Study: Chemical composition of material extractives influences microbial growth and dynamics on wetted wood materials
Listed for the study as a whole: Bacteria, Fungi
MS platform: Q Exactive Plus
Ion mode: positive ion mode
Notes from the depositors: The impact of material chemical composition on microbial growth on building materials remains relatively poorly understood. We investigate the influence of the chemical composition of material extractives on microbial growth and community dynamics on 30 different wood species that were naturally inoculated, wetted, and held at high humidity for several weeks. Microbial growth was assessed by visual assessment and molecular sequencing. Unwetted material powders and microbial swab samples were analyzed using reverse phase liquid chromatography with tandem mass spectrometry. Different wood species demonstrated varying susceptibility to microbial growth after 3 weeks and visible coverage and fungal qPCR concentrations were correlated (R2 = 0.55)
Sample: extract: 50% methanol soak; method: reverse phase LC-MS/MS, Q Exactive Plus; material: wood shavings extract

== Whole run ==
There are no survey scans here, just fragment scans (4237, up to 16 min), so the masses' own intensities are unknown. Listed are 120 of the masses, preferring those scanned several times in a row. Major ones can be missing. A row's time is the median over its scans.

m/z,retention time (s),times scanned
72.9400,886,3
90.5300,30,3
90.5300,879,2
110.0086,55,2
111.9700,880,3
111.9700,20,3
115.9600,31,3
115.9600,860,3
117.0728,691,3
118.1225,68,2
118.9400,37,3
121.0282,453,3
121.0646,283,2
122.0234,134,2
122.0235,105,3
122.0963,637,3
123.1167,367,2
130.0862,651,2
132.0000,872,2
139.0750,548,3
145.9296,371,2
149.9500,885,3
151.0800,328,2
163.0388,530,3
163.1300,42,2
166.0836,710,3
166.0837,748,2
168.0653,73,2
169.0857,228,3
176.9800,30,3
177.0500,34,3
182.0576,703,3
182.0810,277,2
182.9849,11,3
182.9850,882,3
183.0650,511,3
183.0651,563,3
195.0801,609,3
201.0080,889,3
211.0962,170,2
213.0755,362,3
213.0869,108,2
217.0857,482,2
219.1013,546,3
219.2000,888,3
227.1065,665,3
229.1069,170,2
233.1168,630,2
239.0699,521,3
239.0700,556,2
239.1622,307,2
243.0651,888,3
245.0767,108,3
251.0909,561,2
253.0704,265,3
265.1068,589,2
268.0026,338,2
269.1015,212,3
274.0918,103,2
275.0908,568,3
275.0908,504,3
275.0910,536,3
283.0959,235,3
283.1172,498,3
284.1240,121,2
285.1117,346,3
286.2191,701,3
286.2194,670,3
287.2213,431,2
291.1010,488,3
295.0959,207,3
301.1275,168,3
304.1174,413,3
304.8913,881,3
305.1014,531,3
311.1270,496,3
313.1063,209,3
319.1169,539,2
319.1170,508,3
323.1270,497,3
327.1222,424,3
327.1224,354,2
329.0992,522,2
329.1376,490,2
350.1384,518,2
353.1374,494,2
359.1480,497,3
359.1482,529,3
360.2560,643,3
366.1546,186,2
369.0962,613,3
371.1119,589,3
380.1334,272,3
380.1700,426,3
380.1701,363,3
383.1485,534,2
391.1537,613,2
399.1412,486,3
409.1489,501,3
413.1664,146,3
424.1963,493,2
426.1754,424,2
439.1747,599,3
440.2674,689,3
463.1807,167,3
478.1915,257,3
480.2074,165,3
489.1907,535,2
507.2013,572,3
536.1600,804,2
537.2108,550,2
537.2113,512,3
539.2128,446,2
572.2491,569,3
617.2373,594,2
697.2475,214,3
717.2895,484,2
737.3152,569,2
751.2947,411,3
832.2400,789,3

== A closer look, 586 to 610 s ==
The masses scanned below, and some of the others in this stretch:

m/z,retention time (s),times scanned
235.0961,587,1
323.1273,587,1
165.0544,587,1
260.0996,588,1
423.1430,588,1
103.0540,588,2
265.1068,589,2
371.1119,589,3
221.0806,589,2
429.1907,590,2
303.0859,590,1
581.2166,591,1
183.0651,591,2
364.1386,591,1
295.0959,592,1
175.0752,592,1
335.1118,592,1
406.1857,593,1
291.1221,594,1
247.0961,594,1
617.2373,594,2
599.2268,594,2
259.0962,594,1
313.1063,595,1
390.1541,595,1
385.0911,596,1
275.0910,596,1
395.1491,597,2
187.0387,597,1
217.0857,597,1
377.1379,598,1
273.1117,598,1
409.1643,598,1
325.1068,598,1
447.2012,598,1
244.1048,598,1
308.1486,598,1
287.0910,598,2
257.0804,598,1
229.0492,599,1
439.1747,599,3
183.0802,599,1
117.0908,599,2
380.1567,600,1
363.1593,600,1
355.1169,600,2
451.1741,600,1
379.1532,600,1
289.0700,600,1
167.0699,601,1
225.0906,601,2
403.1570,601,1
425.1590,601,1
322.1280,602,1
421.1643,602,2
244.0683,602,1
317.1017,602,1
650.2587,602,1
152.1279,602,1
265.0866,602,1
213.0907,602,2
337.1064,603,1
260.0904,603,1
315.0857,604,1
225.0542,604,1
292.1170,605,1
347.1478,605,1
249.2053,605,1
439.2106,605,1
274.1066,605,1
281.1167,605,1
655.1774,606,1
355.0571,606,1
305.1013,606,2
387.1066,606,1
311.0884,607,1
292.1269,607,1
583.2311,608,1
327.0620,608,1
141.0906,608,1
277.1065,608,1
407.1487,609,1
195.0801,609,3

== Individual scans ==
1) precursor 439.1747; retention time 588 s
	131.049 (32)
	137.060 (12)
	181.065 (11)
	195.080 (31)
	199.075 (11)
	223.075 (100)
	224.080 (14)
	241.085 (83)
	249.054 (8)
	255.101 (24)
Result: Likely formula C25H26O7 ([M+H]+, ion C25H27O7+).
Peak assignments: 255.101 C16H15O3+; 249.054 C16H9O3+; 241.085 C15H13O3+; 223.075 C15H11O2+; 199.075 C13H11O2+; 195.080 C14H11O+; 181.065 C13H9O+; 137.060 C8H9O2+; 131.049 C9H7O+

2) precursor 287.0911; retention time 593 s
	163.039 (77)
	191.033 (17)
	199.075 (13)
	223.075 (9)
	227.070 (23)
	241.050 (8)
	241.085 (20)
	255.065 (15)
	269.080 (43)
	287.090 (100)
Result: Ion formula C16H15O5+; adduct and structure open.
Peak assignments: 287.090 C16H15O5+ precursor; 269.080 C16H13O4+ (loss of H2O); 255.065 C15H11O4+ (loss of CH4O); 241.085 C15H13O3+ (loss of CH2O2); 241.050 C14H9O4+ (loss of C2H6O); 227.070 C14H11O3+ (loss of C2H4O2); 223.075 C15H11O2+ (loss of CH2O2 + H2O); 199.075 C13H11O2+ (loss of C3H4O3); 191.033 C10H7O4+ (loss of C6H8O); 163.039 C9H7O3+

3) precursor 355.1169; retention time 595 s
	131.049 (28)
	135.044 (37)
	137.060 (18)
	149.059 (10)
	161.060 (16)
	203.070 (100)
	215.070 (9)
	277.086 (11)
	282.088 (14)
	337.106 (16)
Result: Likely formula C20H18O6 ([M+H]+, ion C20H19O6+).
Peak assignments: 337.106 C20H17O5+ (loss of H2O); 277.086 C18H13O3+ (loss of C2H6O3); 215.070 C13H11O3+; 203.070 C12H11O3+; 161.060 C10H9O2+; 149.059 C9H9O2+; 137.060 C8H9O2+; 135.044 C8H7O2+; 131.049 C9H7O+

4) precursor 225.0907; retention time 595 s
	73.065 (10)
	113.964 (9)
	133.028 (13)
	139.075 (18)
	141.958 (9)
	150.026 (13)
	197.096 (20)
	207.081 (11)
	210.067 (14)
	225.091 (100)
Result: Ion formula C15H13O2+; adduct and structure open.
Peak assignments: 225.091 C15H13O2+ precursor; 207.081 C15H11O+ (loss of H2O); 197.096 C14H13O+ (loss of CO); 133.028 C8H5O2+ (loss of C7H8)

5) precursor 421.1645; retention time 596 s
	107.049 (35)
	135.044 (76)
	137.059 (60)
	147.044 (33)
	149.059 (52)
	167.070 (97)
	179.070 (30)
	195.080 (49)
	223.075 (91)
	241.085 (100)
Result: Comes out with scan 1, and the two masses fit one molecule, C25H26O7, as [M+H]+ there and [M+H-H2O]+ here. So this ion is probably C25H25O6+.
Peak assignments: 241.085 C15H13O3+; 223.075 C15H11O2+; 195.080 C14H11O+; 179.070 C10H11O3+; 167.070 C9H11O3+; 149.059 C9H9O2+; 147.044 C9H7O2+; 137.059 C8H9O2+; 135.044 C8H7O2+; 107.049 C7H7O+

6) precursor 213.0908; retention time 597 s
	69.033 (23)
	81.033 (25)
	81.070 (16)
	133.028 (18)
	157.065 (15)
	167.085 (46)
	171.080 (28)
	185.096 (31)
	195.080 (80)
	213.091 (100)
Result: Ion formula C14H13O2+; adduct and structure open.
Peak assignments: 213.091 C14H13O2+ precursor; 195.080 C14H11O+ (loss of H2O); 185.096 C13H13O+ (loss of CO); 171.080 C12H11O+ (loss of C2H2O); 167.085 C13H11+ (loss of CH2O2); 157.065 C11H9O+ (loss of C3H4O); 133.028 C8H5O2+ (loss of C6H8); 81.070 C6H9+; 81.033 C5H5O+; 69.033 C4H5O+

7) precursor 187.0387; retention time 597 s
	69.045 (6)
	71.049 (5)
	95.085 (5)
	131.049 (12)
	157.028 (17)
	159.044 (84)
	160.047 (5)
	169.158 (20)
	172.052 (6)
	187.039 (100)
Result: Ion formula C11H7O3+; adduct and structure open.
Ranked candidates for C11H6O3 [M+H]+: Psoralen, O=c1ccc2cc3ccoc3cc2o1 (0.07); benzo[7]annulene-5,6,9-trione, O=C1C=CC(=O)c2ccccc2C1=O (0.06); 5,8-dioxonaphthalene-2-carbaldehyde, O=Cc1ccc2c(c1)C(=O)C=CC2=O (0.04); angelicin, O=c1ccc2ccc3occc3c2o1 (0.04); 1,4-dioxonaphthalene-2-carbaldehyde, O=CC1=CC(=O)c2ccccc2C1=O (0.04); something else (0.75)
Peak assignments: 187.039 C11H7O3+ precursor; 159.044 C10H7O2+ (loss of CO); 131.049 C9H7O+ (loss of C2O2)

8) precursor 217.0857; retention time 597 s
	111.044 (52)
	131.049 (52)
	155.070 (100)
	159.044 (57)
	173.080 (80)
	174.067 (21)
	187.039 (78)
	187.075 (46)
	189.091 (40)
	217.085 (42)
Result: Ion formula C13H13O3+; adduct and structure open.
Peak assignments: 217.085 C13H13O3+ precursor; 189.091 C12H13O2+ (loss of CO); 187.075 C12H11O2+ (loss of CH2O); 187.039 C11H7O3+ (loss of C2H6); 159.044 C10H7O2+ (loss of C3H6O); 131.049 C9H7O+ (loss of C4H6O2); 111.044 C6H7O2+

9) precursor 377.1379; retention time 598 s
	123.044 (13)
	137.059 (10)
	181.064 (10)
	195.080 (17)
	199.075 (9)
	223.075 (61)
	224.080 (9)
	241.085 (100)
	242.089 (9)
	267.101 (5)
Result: Ion formula probably C23H21O5+.
Peak assignments: 267.101 C17H15O3+; 241.085 C15H13O3+; 223.075 C15H11O2+; 199.075 C13H11O2+; 195.080 C14H11O+; 181.064 C13H9O+; 137.059 C8H9O2+; 123.044 C7H7O2+

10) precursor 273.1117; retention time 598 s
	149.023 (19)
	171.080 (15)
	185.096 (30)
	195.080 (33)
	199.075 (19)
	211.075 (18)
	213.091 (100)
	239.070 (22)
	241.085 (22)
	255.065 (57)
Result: Ion formula C16H17O4+; adduct and structure open.
Peak assignments: 241.085 C15H13O3+ (loss of CH4O); 239.070 C15H11O3+; 213.091 C14H13O2+ (loss of C2H4O2); 211.075 C14H11O2+ (loss of C2H6O2); 199.075 C13H11O2+ (loss of C3H6O2); 195.080 C14H11O+ (loss of C2H6O3); 185.096 C13H13O+ (loss of C3H4O3); 171.080 C12H11O+; 149.023 C8H5O3+

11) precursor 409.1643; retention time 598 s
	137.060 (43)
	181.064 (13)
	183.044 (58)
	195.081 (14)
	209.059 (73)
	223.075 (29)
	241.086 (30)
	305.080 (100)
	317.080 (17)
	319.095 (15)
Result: Formula candidates: C24H25O6+ 0.63. If C24H25O6+: peaks explained: 319.095 C20H15O4+, 305.080 C19H13O4+, 241.086 C15H13O3+, 223.075 C15H11O2+, 209.059 C14H9O2+, 195.081 C14H11O+, 183.044 C12H7O2+, 181.064 C13H9O+, 137.060 C8H9O2+.

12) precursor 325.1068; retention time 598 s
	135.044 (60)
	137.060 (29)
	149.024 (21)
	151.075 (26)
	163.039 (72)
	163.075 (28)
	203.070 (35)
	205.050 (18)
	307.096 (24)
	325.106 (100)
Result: Ion formula C19H17O5+; adduct and structure open.
Peak assignments: 325.106 C19H17O5+ precursor; 307.096 C19H15O4+ (loss of H2O); 205.050 C11H9O4+; 203.070 C12H11O3+; 163.075 C10H11O2+; 163.039 C9H7O3+; 151.075 C9H11O2+; 149.024 C8H5O3+; 137.060 C8H9O2+; 135.044 C8H7O2+

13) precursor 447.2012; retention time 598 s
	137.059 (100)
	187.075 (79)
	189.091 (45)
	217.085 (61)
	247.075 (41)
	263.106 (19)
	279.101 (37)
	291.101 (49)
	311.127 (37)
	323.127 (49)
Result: Ion formula probably C24H31O8+.
Peak assignments: 311.127 C19H19O4+; 217.085 C13H13O3+; 189.091 C12H13O2+; 187.075 C12H11O2+; 137.059 C8H9O2+

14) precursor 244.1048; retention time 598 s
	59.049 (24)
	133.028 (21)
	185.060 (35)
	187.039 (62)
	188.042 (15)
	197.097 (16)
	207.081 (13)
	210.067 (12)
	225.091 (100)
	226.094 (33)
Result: Probably not a sample metabolite as such: calcium adduct ion, CaC10H22NOS+.

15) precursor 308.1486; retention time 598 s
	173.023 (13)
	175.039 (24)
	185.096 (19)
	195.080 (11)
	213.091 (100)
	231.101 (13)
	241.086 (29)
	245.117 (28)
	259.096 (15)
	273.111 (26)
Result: Likely formula C16H18O5 ([M+NH4]+, ion C16H22NO5+).
Ranked candidates for C16H18O5 [M+NH4]+: COC(=O)C1(O)c2ccccc2C(=O)C1(O)CC=C(C)C (0.26); COC(=O)C1(O)c2ccccc2C(=O)C12CCC(C)(C)O2 (0.09); something else (0.65)
Peak assignments: 273.111 C16H17O4+ (loss of H2O + NH3); 259.096 C15H15O4+; 245.117 C15H17O3+ (loss of CH5NO2); 241.086 C15H13O3+; 231.101 C14H15O3+ (loss of C2H7NO2); 213.091 C14H13O2+; 195.080 C14H11O+; 185.096 C13H13O+; 175.039 C10H7O3+

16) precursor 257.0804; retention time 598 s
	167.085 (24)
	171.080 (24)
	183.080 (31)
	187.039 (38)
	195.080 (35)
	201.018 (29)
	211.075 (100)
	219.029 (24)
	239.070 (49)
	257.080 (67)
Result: Ion formula C15H13O4+; adduct and structure open.
Peak assignments: 257.080 C15H13O4+ precursor; 239.070 C15H11O3+ (loss of H2O); 211.075 C14H11O2+ (loss of CH2O2); 195.080 C14H11O+ (loss of CH2O3); 187.039 C11H7O3+ (loss of C4H6O); 183.080 C13H11O+ (loss of C2H2O3); 171.080 C12H11O+ (loss of C3H2O3); 167.085 C13H11+ (loss of C2H2O4)

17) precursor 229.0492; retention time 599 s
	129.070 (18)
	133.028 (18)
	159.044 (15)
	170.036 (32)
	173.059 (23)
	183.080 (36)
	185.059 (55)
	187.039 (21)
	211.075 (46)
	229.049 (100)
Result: Ion formula probably C13H9O4+. May be an in-source fragment.
Peak assignments: 229.049 C13H9O4+ precursor; 187.039 C11H7O3+ (loss of C2H2O); 185.059 C12H9O2+ (loss of CO2); 173.059 C11H9O2+ (loss of C2O2); 159.044 C10H7O2+ (loss of C3H2O2); 133.028 C8H5O2+ (loss of C5H4O2); 129.070 C10H9+ (loss of C3O4)

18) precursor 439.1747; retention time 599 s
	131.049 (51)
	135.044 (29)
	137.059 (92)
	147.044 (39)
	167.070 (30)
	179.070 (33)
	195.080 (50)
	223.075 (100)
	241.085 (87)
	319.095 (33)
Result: Likely formula C25H26O7 ([M+H]+, ion C25H27O7+).
Peak assignments: 319.095 C20H15O4+; 241.085 C15H13O3+; 223.075 C15H11O2+; 195.080 C14H11O+; 179.070 C10H11O3+; 167.070 C9H11O3+; 147.044 C9H7O2+; 137.059 C8H9O2+; 135.044 C8H7O2+; 131.049 C9H7O+

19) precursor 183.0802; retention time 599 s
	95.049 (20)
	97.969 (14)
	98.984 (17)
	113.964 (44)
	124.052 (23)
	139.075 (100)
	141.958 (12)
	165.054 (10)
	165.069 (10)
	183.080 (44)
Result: Ion formula probably C13H11O+. The call may need more than this one scan. Much of the strong signal is not assigned to this ion.

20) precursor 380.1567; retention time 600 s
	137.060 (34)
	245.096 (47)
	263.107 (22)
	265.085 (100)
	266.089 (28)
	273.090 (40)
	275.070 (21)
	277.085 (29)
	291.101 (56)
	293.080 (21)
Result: Ion formula probably C23H23O5+. What was isolated is the M+1 isotope of that ion.

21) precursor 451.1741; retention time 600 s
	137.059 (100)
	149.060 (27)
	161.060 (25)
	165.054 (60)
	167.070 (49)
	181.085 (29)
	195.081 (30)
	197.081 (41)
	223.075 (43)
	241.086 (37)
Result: Likely formula C24H28O7 ([M+Na]+, ion C24H28NaO7+). Another ion of the same compound would help confirm this.
Peak assignments: 241.086 C15H13O3+; 223.075 C15H11O2+; 197.081 C10H13O4+; 195.081 C14H11O+; 181.085 C10H13O3+; 167.070 C9H11O3+; 165.054 C9H9O3+; 161.060 C10H9O2+; 149.060 C9H9O2+; 137.059 C8H9O2+

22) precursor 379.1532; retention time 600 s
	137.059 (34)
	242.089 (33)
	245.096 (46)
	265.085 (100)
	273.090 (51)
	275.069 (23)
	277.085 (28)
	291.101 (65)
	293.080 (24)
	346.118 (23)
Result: Ion formula probably C23H23O5+.
Peak assignments: 293.080 C18H13O4+ (loss of C5H10O); 291.101 C19H15O3+ (loss of C4H8O2); 277.085 C18H13O3+; 275.069 C18H11O3+; 273.090 C19H13O2+; 265.085 C17H13O3+; 245.096 C18H13O+; 137.059 C8H9O2+

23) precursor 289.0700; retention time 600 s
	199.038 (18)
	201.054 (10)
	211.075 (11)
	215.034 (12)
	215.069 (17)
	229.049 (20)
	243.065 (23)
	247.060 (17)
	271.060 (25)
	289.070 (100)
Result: Likely formula C15H12O6 ([M+H]+, ion C15H13O6+).
Peak assignments: 289.070 C15H13O6+ precursor; 271.060 C15H11O5+ (loss of H2O); 247.060 C13H11O5+ (loss of C2H2O); 243.065 C14H11O4+ (loss of CH2O2); 229.049 C13H9O4+ (loss of C2H4O2); 215.069 C13H11O3+ (loss of C2H2O3); 215.034 C12H7O4+ (loss of C3H6O2); 211.075 C14H11O2+ (loss of CH2O4); 201.054 C12H9O3+ (loss of C3H4O3); 199.038 C12H7O3+ (loss of C3H6O3)

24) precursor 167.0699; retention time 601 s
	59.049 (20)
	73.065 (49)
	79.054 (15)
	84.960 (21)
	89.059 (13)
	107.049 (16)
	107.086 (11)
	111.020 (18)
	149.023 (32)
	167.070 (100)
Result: Likely formula C9H10O3 ([M+H]+, ion C9H11O3+).

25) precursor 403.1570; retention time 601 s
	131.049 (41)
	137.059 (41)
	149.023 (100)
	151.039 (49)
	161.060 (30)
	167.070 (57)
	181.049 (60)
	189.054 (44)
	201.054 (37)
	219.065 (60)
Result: No annotation.

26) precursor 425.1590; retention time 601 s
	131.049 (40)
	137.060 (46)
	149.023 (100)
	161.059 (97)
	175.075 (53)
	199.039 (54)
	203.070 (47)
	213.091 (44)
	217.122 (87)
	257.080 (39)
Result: Formula candidates: C24H25O7+ 0.35.

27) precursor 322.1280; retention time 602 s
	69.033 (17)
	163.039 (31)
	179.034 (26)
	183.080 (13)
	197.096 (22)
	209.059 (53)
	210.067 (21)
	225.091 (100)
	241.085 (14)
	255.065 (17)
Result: Ion formula probably C16H20NO6+.
Peak assignments: 255.065 C15H11O4+; 241.085 C15H13O3+; 225.091 C15H13O2+; 209.059 C14H9O2+; 197.096 C14H13O+; 183.080 C13H11O+; 179.034 C9H7O4+; 163.039 C9H7O3+; 69.033 C4H5O+

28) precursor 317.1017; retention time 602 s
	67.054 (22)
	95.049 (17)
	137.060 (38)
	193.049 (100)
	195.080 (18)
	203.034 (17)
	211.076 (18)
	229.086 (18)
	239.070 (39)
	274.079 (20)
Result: Likely formula C17H16O6 ([M+H]+, ion C17H17O6+).
Peak assignments: 239.070 C15H11O3+ (loss of C2H6O3); 229.086 C14H13O3+ (loss of C3H4O3); 211.076 C14H11O2+; 203.034 C11H7O4+; 195.080 C14H11O+; 193.049 C10H9O4+; 137.060 C8H9O2+; 95.049 C6H7O+; 67.054 C5H7+

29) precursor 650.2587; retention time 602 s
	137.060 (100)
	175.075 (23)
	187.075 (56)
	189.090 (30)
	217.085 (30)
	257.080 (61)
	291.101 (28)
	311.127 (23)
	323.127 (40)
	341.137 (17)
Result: Formula candidates: C35H40NO11+ 0.10.

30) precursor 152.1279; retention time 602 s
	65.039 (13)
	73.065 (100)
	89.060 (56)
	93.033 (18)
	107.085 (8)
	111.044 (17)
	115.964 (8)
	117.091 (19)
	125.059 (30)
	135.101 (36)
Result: Likely formula C6H14O3 ([M+NH4]+, ion C6H18NO3+). Likely class: Organooxygen compounds.
Ranked candidates for C6H14O3 [M+NH4]+: 2-(2-Ethoxyethoxy)ethanol, CCOCCOCCO (0.62); something else (0.38)
Peak assignments: 135.101 C6H15O3+ (loss of NH3); 117.091 C6H13O2+ (loss of H2O + NH3); 89.060 C4H9O2+; 73.065 C4H9O+; 65.039 C5H5+

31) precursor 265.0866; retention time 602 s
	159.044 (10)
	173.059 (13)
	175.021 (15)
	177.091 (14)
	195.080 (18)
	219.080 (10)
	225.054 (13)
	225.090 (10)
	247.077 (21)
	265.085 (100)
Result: Ion formula probably C17H13O3+.
Peak assignments: 265.085 C17H13O3+ precursor; 247.077 C17H11O2+ (loss of H2O); 225.054 C14H9O3+ (loss of C3H4); 219.080 C16H11O+ (loss of CH2O2); 195.080 C14H11O+ (loss of C3H2O2); 173.059 C11H9O2+ (loss of C6H4O); 159.044 C10H7O2+

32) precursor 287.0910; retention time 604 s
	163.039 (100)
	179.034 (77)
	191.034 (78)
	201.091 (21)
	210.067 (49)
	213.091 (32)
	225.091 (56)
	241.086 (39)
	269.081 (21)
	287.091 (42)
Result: Ion formula C16H15O5+; adduct and structure open.
Peak assignments: 287.091 C16H15O5+ precursor; 269.081 C16H13O4+ (loss of H2O); 241.086 C15H13O3+ (loss of CH2O2); 225.091 C15H13O2+ (loss of CH2O3); 213.091 C14H13O2+ (loss of C2H2O3); 201.091 C13H13O2+ (loss of C3H2O3); 191.034 C10H7O4+ (loss of C6H8O); 179.034 C9H7O4+; 163.039 C9H7O3+

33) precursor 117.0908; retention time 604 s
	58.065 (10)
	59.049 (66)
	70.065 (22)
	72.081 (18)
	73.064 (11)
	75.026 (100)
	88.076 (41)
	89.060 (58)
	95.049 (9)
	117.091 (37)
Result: The ion at 59.049 would be the monomer if this is a proton-bound dimer. Mass differences fit C2H4 to 89.060. Small ions: 89.060 C4H9O2+, 88.076 C4H10NO+, 72.081 C4H10N+, 70.065 C4H8N+, 59.049 C3H7O+, 58.065 C3H8N+.

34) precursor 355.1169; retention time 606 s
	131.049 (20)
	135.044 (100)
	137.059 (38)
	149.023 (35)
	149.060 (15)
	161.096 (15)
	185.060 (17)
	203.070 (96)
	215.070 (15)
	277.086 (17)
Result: Likely formula C20H18O6 ([M+H]+, ion C20H19O6+).
Peak assignments: 277.086 C18H13O3+ (loss of C2H6O3); 215.070 C13H11O3+; 203.070 C12H11O3+; 185.060 C12H9O2+; 161.096 C11H13O+; 149.060 C9H9O2+; 149.023 C8H5O3+; 137.059 C8H9O2+; 135.044 C8H7O2+; 131.049 C9H7O+

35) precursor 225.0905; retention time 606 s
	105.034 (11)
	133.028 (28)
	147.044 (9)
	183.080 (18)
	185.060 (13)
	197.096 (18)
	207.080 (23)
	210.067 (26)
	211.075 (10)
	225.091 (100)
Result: Likely formula C15H12O2 ([M+H]+, ion C15H13O2+).
Ranked candidates for C15H12O2 [M+H]+: 2-methyl-1,4-dihydroanthracene-9,10-dione, CC1=CCC2=C(C1)C(=O)c1ccccc1C2=O (0.23); 2-[(1Z)-buta-1,3-dienyl]-3-methylnaphthalene-1,4-dione, C=CC=CC1=C(C)C(=O)c2ccccc2C1=O (0.07); 2-(3-methylbuta-1,3-dienyl)naphthalene-1,4-dione, C=C(C)C=CC1=CC(=O)c2ccccc2C1=O (0.06); something else (0.64)
Peak assignments: 225.091 C15H13O2+ precursor; 211.075 C14H11O2+ (loss of CH2); 207.080 C15H11O+ (loss of H2O); 197.096 C14H13O+ (loss of CO); 185.060 C12H9O2+ (loss of C3H4); 183.080 C13H11O+ (loss of C2H2O); 147.044 C9H7O2+ (loss of C6H6); 133.028 C8H5O2+ (loss of C7H8); 105.034 C7H5O+

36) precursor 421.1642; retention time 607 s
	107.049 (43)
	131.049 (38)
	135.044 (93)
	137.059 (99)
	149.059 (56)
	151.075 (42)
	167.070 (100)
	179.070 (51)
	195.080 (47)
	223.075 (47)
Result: This mass peaks at the same time as that of scan 1, and the two masses fit one molecule, C25H26O7, as [M+H]+ there and [M+H-H2O]+ here. That would make the ion C25H25O6+.
Peak assignments: 223.075 C15H11O2+; 195.080 C14H11O+; 179.070 C10H11O3+; 167.070 C9H11O3+; 151.075 C9H11O2+; 149.059 C9H9O2+; 137.059 C8H9O2+; 135.044 C8H7O2+; 131.049 C9H7O+; 107.049 C7H7O+

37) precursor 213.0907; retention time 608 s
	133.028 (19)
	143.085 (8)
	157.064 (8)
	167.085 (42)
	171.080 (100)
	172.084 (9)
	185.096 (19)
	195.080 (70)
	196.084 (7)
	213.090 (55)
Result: Ion formula C14H13O2+; adduct and structure open.
Peak assignments: 213.090 C14H13O2+ precursor; 195.080 C14H11O+ (loss of H2O); 185.096 C13H13O+ (loss of CO); 171.080 C12H11O+ (loss of C2H2O); 167.085 C13H11+ (loss of CH2O2); 157.064 C11H9O+ (loss of C3H4O); 143.085 C11H11+ (loss of C3H2O2); 133.028 C8H5O2+ (loss of C6H8)

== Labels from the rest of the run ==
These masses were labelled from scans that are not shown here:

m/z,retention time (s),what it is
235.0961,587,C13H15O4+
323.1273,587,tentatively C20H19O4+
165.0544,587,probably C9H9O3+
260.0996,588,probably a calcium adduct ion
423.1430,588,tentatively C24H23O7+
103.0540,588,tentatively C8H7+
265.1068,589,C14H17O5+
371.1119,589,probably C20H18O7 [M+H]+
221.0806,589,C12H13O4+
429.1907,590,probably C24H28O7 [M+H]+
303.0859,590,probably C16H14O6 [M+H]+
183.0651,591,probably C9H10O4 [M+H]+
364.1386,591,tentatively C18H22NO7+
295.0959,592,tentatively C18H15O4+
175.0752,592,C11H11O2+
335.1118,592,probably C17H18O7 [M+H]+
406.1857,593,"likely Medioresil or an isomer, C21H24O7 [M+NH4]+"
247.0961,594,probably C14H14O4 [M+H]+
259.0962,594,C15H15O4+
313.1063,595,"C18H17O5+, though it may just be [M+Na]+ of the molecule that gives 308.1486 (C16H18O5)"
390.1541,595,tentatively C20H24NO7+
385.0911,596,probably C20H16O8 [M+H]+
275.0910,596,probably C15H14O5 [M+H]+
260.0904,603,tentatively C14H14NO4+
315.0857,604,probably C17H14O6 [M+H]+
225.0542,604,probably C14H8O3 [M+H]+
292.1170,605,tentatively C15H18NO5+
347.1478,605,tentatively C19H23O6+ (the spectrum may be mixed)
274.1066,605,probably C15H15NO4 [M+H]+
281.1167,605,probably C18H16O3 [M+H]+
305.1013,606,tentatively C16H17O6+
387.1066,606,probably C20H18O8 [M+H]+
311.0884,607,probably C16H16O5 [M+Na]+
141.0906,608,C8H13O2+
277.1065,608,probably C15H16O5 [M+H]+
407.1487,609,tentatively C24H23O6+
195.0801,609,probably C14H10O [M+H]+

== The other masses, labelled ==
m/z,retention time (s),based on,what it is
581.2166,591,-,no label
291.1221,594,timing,probably [M+H]+ of the molecule that gives 308.1486 (C16H18O5)
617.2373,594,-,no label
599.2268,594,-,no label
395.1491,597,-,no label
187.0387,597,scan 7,C11H7O3+
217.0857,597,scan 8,C13H13O3+
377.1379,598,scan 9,tentatively C23H21O5+
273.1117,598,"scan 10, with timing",probably [M+H-H2O]+ of the molecule that gives 308.1486 (C16H18O5)
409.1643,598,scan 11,no label
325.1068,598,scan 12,C19H17O5+
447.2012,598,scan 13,tentatively C24H31O8+
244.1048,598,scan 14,probably a calcium adduct ion
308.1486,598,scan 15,probably C16H18O5 [M+NH4]+
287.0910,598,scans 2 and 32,C16H15O5+
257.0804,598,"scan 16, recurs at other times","C15H13O4+ (perhaps background, or a peak's tail)"
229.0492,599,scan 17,tentatively C13H9O4+
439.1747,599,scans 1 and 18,probably C25H26O7 [M+H]+
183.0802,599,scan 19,tentatively C13H11O+ (the spectrum may be mixed)
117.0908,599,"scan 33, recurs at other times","no label (perhaps background, or a peak's tail)"
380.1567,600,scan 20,perhaps an isotope peak of C23H23O5+
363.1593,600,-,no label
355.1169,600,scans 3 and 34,probably C20H18O6 [M+H]+
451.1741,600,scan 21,probably C24H28O7 [M+Na]+
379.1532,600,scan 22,tentatively C23H23O5+
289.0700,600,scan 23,probably C15H12O6 [M+H]+
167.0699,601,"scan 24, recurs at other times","probably C9H10O3 [M+H]+ (perhaps background, or a peak's tail)"
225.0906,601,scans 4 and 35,probably C15H12O2 [M+H]+
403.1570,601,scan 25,no label
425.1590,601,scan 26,no label
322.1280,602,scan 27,tentatively C16H20NO6+
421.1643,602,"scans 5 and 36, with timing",probably [M+H-H2O]+ of the molecule that gives 439.1747 (C25H26O7)
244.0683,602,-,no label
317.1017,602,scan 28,probably C17H16O6 [M+H]+
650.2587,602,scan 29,no label
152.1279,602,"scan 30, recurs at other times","probably C6H14O3 [M+NH4]+ (perhaps background, or a peak's tail)"
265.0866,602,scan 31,tentatively C17H13O3+
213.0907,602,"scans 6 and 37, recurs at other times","C14H13O2+ (perhaps background, or a peak's tail)"
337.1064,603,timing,probably [M+H-H2O]+ of the molecule that gives 355.1169 (C20H18O6)
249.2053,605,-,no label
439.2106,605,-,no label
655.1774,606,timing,probably [2M+Na]+ of the molecule that gives 317.1017 (C17H16O6)
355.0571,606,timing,probably [M+K]+ of the molecule that gives 317.1017 (C17H16O6)
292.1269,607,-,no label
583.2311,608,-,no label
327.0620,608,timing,probably [M+K]+ of the molecule that gives 311.0884 (C16H16O5)

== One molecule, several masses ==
- At 598 s, 3 masses probably come from one molecule, C16H18O5: 308.1486 [M+NH4]+, 291.1221 [M+H]+ and 273.1117 [M+H-H2O]+.
- At 599 s, 2 masses probably come from one molecule, C25H26O7: 439.1747 [M+H]+ and 421.1643 [M+H-H2O]+.
- At 600 s, 2 masses probably come from one molecule, C20H18O6: 355.1169 [M+H]+ and 337.1064 [M+H-H2O]+.
- At 602 s, 3 masses probably come from one molecule, C17H16O6: 317.1017 [M+H]+, 355.0571 [M+K]+ and 655.1774 [2M+Na]+.
- At 607 s, 2 masses probably come from one molecule, C16H16O5: 311.0884 [M+Na]+ and 327.0620 [M+K]+.